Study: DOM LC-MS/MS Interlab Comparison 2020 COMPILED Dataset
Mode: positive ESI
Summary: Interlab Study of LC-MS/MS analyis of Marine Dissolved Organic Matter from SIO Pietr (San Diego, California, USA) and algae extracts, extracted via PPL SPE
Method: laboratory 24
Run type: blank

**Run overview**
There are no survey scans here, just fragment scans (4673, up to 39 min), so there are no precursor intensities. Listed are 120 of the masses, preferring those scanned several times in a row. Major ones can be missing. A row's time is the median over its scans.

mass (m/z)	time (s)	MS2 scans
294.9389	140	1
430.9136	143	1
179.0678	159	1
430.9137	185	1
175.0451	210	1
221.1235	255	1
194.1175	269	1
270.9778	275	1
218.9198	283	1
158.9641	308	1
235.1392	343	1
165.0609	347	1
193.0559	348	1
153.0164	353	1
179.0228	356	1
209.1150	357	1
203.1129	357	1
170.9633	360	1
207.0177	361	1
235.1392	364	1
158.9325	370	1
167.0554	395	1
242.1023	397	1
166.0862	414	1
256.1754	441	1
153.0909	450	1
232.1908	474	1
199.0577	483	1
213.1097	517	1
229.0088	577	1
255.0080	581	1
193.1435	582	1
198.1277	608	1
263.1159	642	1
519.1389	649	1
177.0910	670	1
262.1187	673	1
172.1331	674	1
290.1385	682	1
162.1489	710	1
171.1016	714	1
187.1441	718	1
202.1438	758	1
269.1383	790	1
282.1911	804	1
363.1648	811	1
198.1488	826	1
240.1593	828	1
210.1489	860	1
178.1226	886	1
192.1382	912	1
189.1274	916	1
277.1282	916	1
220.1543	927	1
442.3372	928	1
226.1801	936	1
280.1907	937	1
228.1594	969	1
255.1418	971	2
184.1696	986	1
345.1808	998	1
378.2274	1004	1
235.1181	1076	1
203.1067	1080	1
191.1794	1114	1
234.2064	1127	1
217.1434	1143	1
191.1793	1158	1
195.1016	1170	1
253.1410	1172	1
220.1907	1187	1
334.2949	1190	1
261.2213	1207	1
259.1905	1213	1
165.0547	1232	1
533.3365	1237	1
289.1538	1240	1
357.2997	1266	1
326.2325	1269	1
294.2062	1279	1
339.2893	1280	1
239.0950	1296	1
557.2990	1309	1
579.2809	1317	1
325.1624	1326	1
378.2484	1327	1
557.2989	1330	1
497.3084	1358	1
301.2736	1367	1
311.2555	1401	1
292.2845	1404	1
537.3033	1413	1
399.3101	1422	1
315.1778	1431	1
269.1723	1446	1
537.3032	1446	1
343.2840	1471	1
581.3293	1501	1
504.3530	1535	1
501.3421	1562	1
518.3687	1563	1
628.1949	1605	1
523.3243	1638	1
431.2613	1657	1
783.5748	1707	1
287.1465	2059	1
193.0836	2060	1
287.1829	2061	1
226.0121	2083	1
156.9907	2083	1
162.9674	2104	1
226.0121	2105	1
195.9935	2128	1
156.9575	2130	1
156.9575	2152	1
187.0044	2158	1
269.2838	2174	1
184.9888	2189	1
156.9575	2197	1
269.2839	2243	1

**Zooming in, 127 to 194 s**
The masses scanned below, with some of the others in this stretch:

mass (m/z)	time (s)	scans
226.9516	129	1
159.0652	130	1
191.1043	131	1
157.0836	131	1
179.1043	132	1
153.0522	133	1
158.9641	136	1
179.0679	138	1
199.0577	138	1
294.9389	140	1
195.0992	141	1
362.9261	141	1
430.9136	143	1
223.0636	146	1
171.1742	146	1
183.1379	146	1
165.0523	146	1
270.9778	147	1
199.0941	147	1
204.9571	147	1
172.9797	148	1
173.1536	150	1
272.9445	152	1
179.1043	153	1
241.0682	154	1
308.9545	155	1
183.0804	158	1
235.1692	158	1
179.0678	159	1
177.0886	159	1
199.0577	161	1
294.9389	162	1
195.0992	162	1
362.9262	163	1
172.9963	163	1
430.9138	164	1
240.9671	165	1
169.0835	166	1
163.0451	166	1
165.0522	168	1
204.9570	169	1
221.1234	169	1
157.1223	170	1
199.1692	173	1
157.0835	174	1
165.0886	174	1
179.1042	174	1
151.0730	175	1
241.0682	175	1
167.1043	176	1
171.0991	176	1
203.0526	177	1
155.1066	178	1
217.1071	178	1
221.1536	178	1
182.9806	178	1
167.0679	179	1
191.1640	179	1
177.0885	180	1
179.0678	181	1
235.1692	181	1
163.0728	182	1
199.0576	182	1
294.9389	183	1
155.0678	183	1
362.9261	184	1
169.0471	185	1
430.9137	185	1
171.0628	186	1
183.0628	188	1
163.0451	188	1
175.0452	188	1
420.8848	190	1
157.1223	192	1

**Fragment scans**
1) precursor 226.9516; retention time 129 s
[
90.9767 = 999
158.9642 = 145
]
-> Likely salt cluster ion. Confidence 0.97.

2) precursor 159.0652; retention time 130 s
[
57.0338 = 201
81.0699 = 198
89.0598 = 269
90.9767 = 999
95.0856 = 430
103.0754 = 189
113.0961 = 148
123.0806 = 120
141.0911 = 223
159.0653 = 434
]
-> C7H11O4+; most likely C7H10O4 as [M+H]+. No structure assigned.

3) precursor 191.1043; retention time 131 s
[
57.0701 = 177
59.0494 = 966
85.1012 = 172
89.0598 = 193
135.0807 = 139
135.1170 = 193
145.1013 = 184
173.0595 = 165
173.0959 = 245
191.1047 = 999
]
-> Ion formula C10H16NaO2+; adduct and structure open. Confidence 0.93.
Peak formulas, by exact mass: 57.0701 = C4H9+; 59.0494 = C3H7O+; 85.1012 = C6H13+; 135.0807 = C9H11O+; 191.1047 = precursor

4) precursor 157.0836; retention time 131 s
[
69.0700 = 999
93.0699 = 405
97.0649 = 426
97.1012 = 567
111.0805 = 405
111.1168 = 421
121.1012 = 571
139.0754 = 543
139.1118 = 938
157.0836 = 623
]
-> C6H14NaO3+; most likely C6H14O3 as [M+Na]+. No structure assigned.

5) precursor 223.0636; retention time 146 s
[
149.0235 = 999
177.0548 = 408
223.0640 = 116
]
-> Likely calcium adduct ion: CaC10H15O3+. Confidence 0.57.

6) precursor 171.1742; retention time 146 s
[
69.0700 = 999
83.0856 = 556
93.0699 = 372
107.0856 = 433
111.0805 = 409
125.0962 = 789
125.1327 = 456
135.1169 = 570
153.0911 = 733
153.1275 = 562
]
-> C11H23O+; most likely C11H22O as [M+H]+. No structure assigned.

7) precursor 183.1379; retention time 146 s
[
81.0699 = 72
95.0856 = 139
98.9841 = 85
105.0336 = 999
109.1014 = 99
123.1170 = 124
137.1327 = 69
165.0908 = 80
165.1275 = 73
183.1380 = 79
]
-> C11H19O2+; most likely C11H18O2 as [M+H]+. No structure assigned.

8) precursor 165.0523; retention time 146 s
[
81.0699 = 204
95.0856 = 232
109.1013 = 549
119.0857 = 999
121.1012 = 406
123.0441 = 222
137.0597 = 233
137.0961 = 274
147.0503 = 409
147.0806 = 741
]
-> Best ion formula, uncertain: C7H10NaO3+. Another ion of the same compound would help confirm this.

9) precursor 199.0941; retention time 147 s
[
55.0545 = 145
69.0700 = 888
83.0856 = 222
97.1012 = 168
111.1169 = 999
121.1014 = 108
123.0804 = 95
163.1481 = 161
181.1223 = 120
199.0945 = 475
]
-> Best ion formula, uncertain: C8H16NaO4+. Confidence 0.77.
Peak formulas, by exact mass: 55.0545 = C4H7+; 69.0700 = C5H9+; 83.0856 = C6H11+; 97.1012 = C7H13+; 123.0804 = C8H11O+; 199.0945 = precursor

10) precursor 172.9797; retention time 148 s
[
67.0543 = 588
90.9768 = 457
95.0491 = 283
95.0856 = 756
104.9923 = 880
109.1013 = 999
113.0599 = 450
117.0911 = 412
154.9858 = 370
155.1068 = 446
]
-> Unknown.

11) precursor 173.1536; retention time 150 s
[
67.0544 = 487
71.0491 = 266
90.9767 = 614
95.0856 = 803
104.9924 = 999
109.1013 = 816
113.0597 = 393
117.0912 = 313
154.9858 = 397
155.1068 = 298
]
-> C10H21O2+; most likely C10H20O2 as [M+H]+. No structure assigned.

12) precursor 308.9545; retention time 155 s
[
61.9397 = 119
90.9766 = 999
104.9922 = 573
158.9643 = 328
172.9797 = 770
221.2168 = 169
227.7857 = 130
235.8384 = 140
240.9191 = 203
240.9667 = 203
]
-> Likely inorganic or metal-containing ion. Confidence 0.80.

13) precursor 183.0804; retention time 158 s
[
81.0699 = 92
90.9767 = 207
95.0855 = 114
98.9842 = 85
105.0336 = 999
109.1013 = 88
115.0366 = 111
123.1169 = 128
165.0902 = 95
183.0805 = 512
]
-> C13H11O+; most likely C13H10O as [M+H]+. No structure assigned. Confidence 0.91.
Chance of each structure for C13H10O [M+H]+: Benzophenone, O=C(c1ccccc1)c1ccccc1 0.27; 1-phenylhepta-3,5-diyn-1-one, CC#CC#CCC(=O)c1ccccc1 0.04; other 0.69
Peak formulas, by exact mass: 105.0336 = C7H5O+ (C6H6 lost); 183.0805 = precursor

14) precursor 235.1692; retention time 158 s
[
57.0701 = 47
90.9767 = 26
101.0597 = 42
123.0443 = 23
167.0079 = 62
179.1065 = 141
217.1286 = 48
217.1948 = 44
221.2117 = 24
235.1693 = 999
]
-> C15H23O2+; most likely C15H22O2 as [M+H]+. No structure assigned.

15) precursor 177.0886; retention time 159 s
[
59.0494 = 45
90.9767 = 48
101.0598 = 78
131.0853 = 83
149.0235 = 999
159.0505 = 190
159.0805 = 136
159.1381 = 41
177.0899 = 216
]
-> Ion formula C9H14NaO2+; adduct and structure open. Another ion of the same compound would help confirm this. Much of the strong signal is not assigned to this ion.

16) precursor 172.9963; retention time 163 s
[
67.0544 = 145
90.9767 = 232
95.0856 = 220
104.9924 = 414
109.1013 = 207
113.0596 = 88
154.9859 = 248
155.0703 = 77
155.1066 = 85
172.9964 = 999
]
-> Neutral losses: H2O to 154.9859.

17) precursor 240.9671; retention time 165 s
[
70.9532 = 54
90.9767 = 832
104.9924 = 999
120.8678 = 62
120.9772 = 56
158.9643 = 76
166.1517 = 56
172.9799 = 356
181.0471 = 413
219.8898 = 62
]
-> Likely salt cluster ion: C4H5O6Na4+. Confidence 0.97.

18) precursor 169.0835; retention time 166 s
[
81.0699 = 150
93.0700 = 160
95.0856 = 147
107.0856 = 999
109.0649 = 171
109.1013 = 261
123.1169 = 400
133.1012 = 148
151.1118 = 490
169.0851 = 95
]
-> Not annotated.

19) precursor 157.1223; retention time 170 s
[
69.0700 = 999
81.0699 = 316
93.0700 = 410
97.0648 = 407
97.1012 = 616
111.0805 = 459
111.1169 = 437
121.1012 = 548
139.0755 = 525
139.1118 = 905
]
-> C9H17O2+; most likely C9H16O2 as [M+H]+. No structure assigned. Confidence 0.94.
Chance of each structure for C9H16O2 [M+H]+: Hept-trans-2-en-1-yl acetate, CCCCC=CCOC(C)=O 0.03; hex-2-en-1-yl propanoate, CCCC=CCOC(=O)CC 0.03; Delta-nonalactone, CCCCC1CCCC(=O)O1 0.03; Allyl hexanoate, C=CCOC(=O)CCCCC 0.03; other 0.88
Peak formulas, by exact mass: 69.0700 = C5H9+ (C4H8O2 lost); 81.0699 = C6H9+ (C3H8O2 lost); 93.0700 = C7H9+; 97.0648 = C6H9O+ (C3H8O lost); 97.1012 = C7H13+ (C2H4O2 lost); 111.0805 = C7H11O+ (C2H6O lost); 111.1169 = C8H15+ (CH2O2 lost); 121.1012 = C9H13+ (2 H2O lost); 139.1118 = C9H15O+ (H2O lost)

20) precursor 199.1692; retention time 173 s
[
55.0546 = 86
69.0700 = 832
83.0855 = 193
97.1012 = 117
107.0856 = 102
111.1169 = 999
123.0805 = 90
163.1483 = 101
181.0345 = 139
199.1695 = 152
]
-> Ion formula C12H23O2+; adduct and structure open. Confidence 1.00.
Peak formulas, by exact mass: 55.0546 = C4H7+; 69.0700 = C5H9+; 83.0855 = C6H11+; 97.1012 = C7H13+; 107.0856 = C8H11+; 111.1169 = C8H15+ (C4H8O2 lost); 163.1483 = C12H19+ (2 H2O lost); 199.1695 = precursor

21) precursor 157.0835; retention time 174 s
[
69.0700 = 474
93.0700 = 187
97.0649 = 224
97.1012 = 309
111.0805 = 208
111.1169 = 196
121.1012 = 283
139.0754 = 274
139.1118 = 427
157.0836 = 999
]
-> C6H14NaO3+; most likely C6H14O3 as [M+Na]+. No structure assigned.

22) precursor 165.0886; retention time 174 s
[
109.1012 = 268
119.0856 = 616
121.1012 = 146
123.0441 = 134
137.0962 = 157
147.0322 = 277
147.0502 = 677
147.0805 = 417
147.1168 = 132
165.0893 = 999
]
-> Small ions: 109.1012 C8H13+.

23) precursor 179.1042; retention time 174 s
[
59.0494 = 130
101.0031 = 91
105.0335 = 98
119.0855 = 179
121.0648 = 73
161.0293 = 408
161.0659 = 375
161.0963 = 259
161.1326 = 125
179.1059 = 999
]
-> Ion formula C9H16NaO2+; adduct and structure open. Another ion of the same compound would help confirm this.

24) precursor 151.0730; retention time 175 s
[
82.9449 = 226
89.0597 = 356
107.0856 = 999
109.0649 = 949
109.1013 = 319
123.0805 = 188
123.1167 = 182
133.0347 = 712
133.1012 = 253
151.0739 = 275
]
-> C9H11O2+; most likely C9H10O2 as [M+H]+. No structure assigned. Confidence 0.76.
Peak formulas, by exact mass: 107.0856 = C8H11+ (CO2 lost); 109.0649 = C7H9O+ (C2H2O lost); 123.0805 = C8H11O+ (CO lost); 151.0739 = precursor

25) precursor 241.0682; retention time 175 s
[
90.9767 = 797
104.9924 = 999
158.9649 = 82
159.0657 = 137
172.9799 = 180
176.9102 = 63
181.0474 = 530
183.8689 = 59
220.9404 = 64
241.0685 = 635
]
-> Ion formula C9H14NaO6+; adduct and structure open. Much of the strong signal is not assigned to this ion.

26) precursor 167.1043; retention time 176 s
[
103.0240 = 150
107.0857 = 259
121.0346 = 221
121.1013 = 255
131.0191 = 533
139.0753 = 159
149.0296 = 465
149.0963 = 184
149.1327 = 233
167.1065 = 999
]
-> Ion formula C10H15O2+; adduct and structure open.

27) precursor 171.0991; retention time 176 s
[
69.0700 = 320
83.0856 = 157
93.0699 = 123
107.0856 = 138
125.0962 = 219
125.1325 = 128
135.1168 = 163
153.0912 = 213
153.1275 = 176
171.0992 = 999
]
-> No confident match or formula.

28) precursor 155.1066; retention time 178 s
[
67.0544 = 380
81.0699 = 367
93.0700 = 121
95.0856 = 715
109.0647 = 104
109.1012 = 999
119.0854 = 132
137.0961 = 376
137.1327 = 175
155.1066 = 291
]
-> C9H15O2+; most likely C9H14O2 as [M+H]+. No structure assigned. Confidence 0.82.
Chance of each structure for C9H14O2 [M+H]+: 5-pent-1-enyloxolan-2-one, CCCC=CC1CCC(=O)O1 0.18; other 0.82
Peak formulas, by exact mass: 67.0544 = C5H7+ (C4H8O2 lost); 81.0699 = C6H9+ (C3H6O2 lost); 93.0700 = C7H9+ (C2H6O2 lost); 95.0856 = C7H11+ (C2H4O2 lost); 109.0647 = C7H9O+ (C2H6O lost); 109.1012 = C8H13+ (CH2O2 lost); 119.0854 = C9H11+ (2 H2O lost); 137.0961 = C9H13O+ (H2O lost); 155.1066 = precursor

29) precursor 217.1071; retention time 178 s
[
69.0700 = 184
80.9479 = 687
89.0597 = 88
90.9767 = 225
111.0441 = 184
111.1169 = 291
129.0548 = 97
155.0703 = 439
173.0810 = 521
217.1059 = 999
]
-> C10H17O5+; most likely C10H16O5 as [M+H]+. No structure assigned. Confidence 0.78.
Chance of each structure: Lactone G (AA-DEG), O=C1CCCCC(=O)OCCOCCO1 as [M+H]+ 0.31; bis(2-hydroxyethyl) hexanedioate, O=C(CCCCC(=O)OCCO)OCCO as [M+H-H2O]+ 0.08; other 0.61
Peak formulas, by exact mass: 69.0700 = C5H9+; 89.0597 = C4H9O2+; 111.0441 = C6H7O2+; 111.1169 = C8H15+; 129.0548 = C6H9O3+ (C4H8O2 lost); 155.0703 = C8H11O3+ (C2H6O2 lost); 173.0810 = C8H13O4+ (C2H4O lost); 217.1059 = precursor

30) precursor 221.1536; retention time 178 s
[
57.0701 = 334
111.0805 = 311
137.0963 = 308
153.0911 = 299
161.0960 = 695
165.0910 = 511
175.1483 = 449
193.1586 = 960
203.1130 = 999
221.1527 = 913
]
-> C14H21O2+; most likely C14H20O2 as [M+H]+. No structure assigned. Confidence 0.76.
Chance of each structure for C14H20O2 [M+H]+: 2,6-Di-tert-butyl-1,4-benzoquinone, CC(C)(C)C1=CC(=O)C=C(C(C)(C)C)C1=O 0.06; 3,5-Di-tert-butyl-o-benzoquinone, CC(C)(C)C1=CC(=O)C(=O)C(C(C)(C)C)=C1 0.06; other 0.88
Peak formulas, by exact mass: 57.0701 = C4H9+; 111.0805 = C7H11O+; 137.0963 = C9H13O+ (C5H8O lost); 153.0911 = C9H13O2+ (C5H8 lost); 161.0960 = C11H13O+ (C3H8O lost); 165.0910 = C10H13O2+ (C4H8 lost); 175.1483 = C13H19+ (CH2O2 lost); 193.1586 = C13H21O+ (CO lost); 221.1527 = precursor

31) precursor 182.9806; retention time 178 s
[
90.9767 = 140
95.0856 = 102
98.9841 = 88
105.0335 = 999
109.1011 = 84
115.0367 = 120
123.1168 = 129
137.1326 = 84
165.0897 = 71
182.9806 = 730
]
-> Unassigned.

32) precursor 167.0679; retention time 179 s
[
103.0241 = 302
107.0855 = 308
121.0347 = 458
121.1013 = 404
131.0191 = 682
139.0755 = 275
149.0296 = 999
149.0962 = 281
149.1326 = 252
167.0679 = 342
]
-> No annotation.

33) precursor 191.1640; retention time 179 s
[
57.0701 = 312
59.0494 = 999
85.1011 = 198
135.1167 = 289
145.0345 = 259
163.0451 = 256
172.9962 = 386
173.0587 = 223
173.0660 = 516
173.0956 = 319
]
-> C10H23O3+; most likely C10H22O3 as [M+H]+. No structure assigned.

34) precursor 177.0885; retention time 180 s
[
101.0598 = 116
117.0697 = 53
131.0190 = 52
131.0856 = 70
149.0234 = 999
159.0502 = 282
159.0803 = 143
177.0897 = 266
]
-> Ion formula C9H14NaO2+; adduct and structure open. Another ion of the same compound would help confirm this.

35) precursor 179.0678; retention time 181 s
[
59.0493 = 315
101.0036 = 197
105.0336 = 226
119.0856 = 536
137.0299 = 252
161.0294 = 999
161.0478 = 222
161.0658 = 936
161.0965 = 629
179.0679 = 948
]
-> Small ions: 59.0493 C3H7O+.

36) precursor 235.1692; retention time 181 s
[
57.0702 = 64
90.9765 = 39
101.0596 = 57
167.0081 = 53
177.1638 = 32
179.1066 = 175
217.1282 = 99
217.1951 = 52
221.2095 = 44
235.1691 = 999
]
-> Best ion formula, uncertain: C15H23O2+. Confidence 0.87.
Chance of each structure for C15H22O2 [M+H]+: 3,5-Di-tert-butylsalicylaldehyde, CC(C)(C)c1cc(C=O)c(O)c(C(C)(C)C)c1 0.14; 3,5-Ditert-butyl-4-hydroxybenzaldehyde, CC(C)(C)c1cc(C=O)cc(C(C)(C)C)c1O 0.06; methyl 4-(2,3-dimethylpentan-2-yl)benzoate, CCC(C)C(C)(C)c1ccc(C(=O)OC)cc1 0.03; other 0.77
Peak formulas, by exact mass: 57.0702 = C4H9+; 101.0596 = C5H9O2+; 177.1638 = C13H21+ (C2H2O2 lost); 179.1066 = C11H15O2+ (C4H8 lost); 235.1691 = precursor

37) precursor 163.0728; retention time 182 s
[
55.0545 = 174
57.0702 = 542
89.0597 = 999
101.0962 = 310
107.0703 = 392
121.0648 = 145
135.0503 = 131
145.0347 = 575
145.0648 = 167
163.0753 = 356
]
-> Best ion formula, uncertain: C10H11O2+.

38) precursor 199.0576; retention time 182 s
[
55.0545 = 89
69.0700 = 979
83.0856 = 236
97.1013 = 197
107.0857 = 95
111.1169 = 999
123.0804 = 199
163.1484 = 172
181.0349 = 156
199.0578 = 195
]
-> Best ion formula, uncertain: C7H12NaO5+.

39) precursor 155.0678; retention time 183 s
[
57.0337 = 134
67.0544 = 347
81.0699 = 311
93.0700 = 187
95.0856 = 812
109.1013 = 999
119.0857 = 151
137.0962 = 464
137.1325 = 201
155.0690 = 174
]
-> Best ion formula, uncertain: C6H12NaO3+. Much of the strong signal is not assigned to this ion.

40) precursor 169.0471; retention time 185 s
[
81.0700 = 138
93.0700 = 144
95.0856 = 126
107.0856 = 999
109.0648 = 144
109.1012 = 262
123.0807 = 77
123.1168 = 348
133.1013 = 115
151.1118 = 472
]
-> Best ion formula, uncertain: C6H10NaO4+. This scan alone may not settle the call. Much of the strong signal is not assigned to this ion.

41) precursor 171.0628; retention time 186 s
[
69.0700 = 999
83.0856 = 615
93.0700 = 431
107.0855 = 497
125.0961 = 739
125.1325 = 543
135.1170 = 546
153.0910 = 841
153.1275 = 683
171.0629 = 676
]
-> C6H12NaO4+; most likely C6H12O4 as [M+Na]+. No structure assigned.

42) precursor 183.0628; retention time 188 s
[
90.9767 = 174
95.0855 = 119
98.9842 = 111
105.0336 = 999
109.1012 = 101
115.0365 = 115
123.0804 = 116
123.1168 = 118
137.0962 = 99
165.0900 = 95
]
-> Best ion formula, uncertain: C7H12NaO4+. Confidence 0.73.
Chance of each structure for C7H12O4 [M+Na]+: 3,3-Dimethylglutaric acid, CC(C)(CC(=O)O)CC(=O)O 0.08; 2,2-dimethylglutaric acid, CC(C)(CCC(=O)O)C(=O)O 0.06; other 0.86
Peak formulas, by exact mass: 105.0336 = C7H5O+; 115.0365 = C3H8NaO3+ (C4H4O lost)

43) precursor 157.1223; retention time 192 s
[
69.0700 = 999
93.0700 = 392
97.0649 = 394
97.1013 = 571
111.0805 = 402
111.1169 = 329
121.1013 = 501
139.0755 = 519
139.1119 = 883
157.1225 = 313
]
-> C9H17O2+; most likely C9H16O2 as [M+H]+. No structure assigned. Confidence 0.94.
Chance of each structure for C9H16O2 [M+H]+: Hept-trans-2-en-1-yl acetate, CCCCC=CCOC(C)=O 0.03; hex-2-en-1-yl propanoate, CCCC=CCOC(=O)CC 0.03; Delta-nonalactone, CCCCC1CCCC(=O)O1 0.03; Allyl hexanoate, C=CCOC(=O)CCCCC 0.03; other 0.88
Peak formulas, by exact mass: 69.0700 = C5H9+ (C4H8O2 lost); 93.0700 = C7H9+; 97.0649 = C6H9O+ (C3H8O lost); 97.1013 = C7H13+ (C2H4O2 lost); 111.0805 = C7H11O+ (C2H6O lost); 111.1169 = C8H15+ (CH2O2 lost); 121.1013 = C9H13+ (2 H2O lost); 139.1119 = C9H15O+ (H2O lost); 157.1225 = precursor

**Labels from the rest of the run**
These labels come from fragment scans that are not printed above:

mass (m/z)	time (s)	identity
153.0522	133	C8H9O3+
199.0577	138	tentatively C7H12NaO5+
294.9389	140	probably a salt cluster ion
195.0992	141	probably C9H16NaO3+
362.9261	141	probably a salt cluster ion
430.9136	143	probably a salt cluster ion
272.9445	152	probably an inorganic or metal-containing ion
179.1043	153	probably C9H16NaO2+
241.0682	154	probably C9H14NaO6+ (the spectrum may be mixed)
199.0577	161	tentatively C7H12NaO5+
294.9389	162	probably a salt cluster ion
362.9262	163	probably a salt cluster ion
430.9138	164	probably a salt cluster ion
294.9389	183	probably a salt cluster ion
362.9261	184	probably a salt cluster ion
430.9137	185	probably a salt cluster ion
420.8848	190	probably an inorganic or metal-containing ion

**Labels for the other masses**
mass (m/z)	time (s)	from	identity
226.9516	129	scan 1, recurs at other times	probably a salt cluster ion (perhaps background, or a peak's tail)
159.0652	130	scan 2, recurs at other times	probably C7H10O4 [M+H]+ (perhaps background, or a peak's tail)
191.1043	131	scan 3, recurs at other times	C10H16NaO2+ (perhaps background, or a peak's tail)
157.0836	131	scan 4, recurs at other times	probably C6H14O3 [M+Na]+ (perhaps background, or a peak's tail)
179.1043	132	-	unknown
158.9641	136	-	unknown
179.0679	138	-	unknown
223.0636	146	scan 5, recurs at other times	probably a calcium adduct ion (perhaps background, or a peak's tail)
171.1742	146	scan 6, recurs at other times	probably C11H22O [M+H]+ (perhaps background, or a peak's tail)
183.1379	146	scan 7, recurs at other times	probably C11H18O2 [M+H]+ (perhaps background, or a peak's tail)
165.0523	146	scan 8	tentatively C7H10NaO3+
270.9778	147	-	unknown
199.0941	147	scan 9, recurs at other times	tentatively C8H16NaO4+ (perhaps background, or a peak's tail)
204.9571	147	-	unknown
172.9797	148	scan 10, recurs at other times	unknown (perhaps background, or a peak's tail)
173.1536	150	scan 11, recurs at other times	probably C10H20O2 [M+H]+ (perhaps background, or a peak's tail)
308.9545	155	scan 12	probably an inorganic or metal-containing ion
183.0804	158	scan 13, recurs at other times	probably C13H10O [M+H]+ (perhaps background, or a peak's tail)
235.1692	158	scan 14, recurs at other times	probably C15H22O2 [M+H]+ (perhaps background, or a peak's tail)
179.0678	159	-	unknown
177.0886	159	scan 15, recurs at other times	probably C9H14NaO2+ (the spectrum may be mixed) (perhaps background, or a peak's tail)
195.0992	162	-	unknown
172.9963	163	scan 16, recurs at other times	unknown (perhaps background, or a peak's tail)
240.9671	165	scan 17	probably a salt cluster ion
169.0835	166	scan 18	unknown
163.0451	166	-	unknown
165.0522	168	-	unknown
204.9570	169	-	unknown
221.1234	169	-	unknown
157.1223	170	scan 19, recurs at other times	probably C9H16O2 [M+H]+ (perhaps background, or a peak's tail)
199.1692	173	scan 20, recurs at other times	C12H23O2+ (perhaps background, or a peak's tail)
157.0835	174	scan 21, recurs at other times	probably C6H14O3 [M+Na]+ (perhaps background, or a peak's tail)
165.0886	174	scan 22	unknown
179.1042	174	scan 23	probably C9H16NaO2+
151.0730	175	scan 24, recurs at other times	probably C9H10O2 [M+H]+ (perhaps background, or a peak's tail)
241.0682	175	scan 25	probably C9H14NaO6+ (the spectrum may be mixed)
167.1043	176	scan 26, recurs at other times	probably C10H15O2+ (perhaps background, or a peak's tail)
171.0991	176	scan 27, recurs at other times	unknown (perhaps background, or a peak's tail)
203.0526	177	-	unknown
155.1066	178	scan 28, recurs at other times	probably C9H14O2 [M+H]+ (perhaps background, or a peak's tail)
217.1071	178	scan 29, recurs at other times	probably C10H16O5 [M+H]+ (perhaps background, or a peak's tail)
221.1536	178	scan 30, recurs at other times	probably C14H20O2 [M+H]+ (perhaps background, or a peak's tail)
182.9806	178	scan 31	unknown
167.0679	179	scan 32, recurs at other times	unknown (perhaps background, or a peak's tail)
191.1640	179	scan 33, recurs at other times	probably C10H22O3 [M+H]+ (perhaps background, or a peak's tail)
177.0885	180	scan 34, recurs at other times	probably C9H14NaO2+ (perhaps background, or a peak's tail)
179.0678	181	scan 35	unknown
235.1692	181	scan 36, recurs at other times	tentatively C15H23O2+ (perhaps background, or a peak's tail)
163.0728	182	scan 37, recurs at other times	tentatively C10H11O2+ (perhaps background, or a peak's tail)
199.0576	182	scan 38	tentatively C7H12NaO5+
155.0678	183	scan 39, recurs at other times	tentatively C6H12NaO3+ (the spectrum may be mixed) (perhaps background, or a peak's tail)
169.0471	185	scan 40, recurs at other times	tentatively C6H10NaO4+ (the spectrum may be mixed) (perhaps background, or a peak's tail)
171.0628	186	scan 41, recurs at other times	probably C6H12O4 [M+Na]+ (perhaps background, or a peak's tail)
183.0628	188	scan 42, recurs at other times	tentatively C7H12NaO4+ (perhaps background, or a peak's tail)
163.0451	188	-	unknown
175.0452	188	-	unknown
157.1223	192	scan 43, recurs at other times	probably C9H16O2 [M+H]+ (perhaps background, or a peak's tail)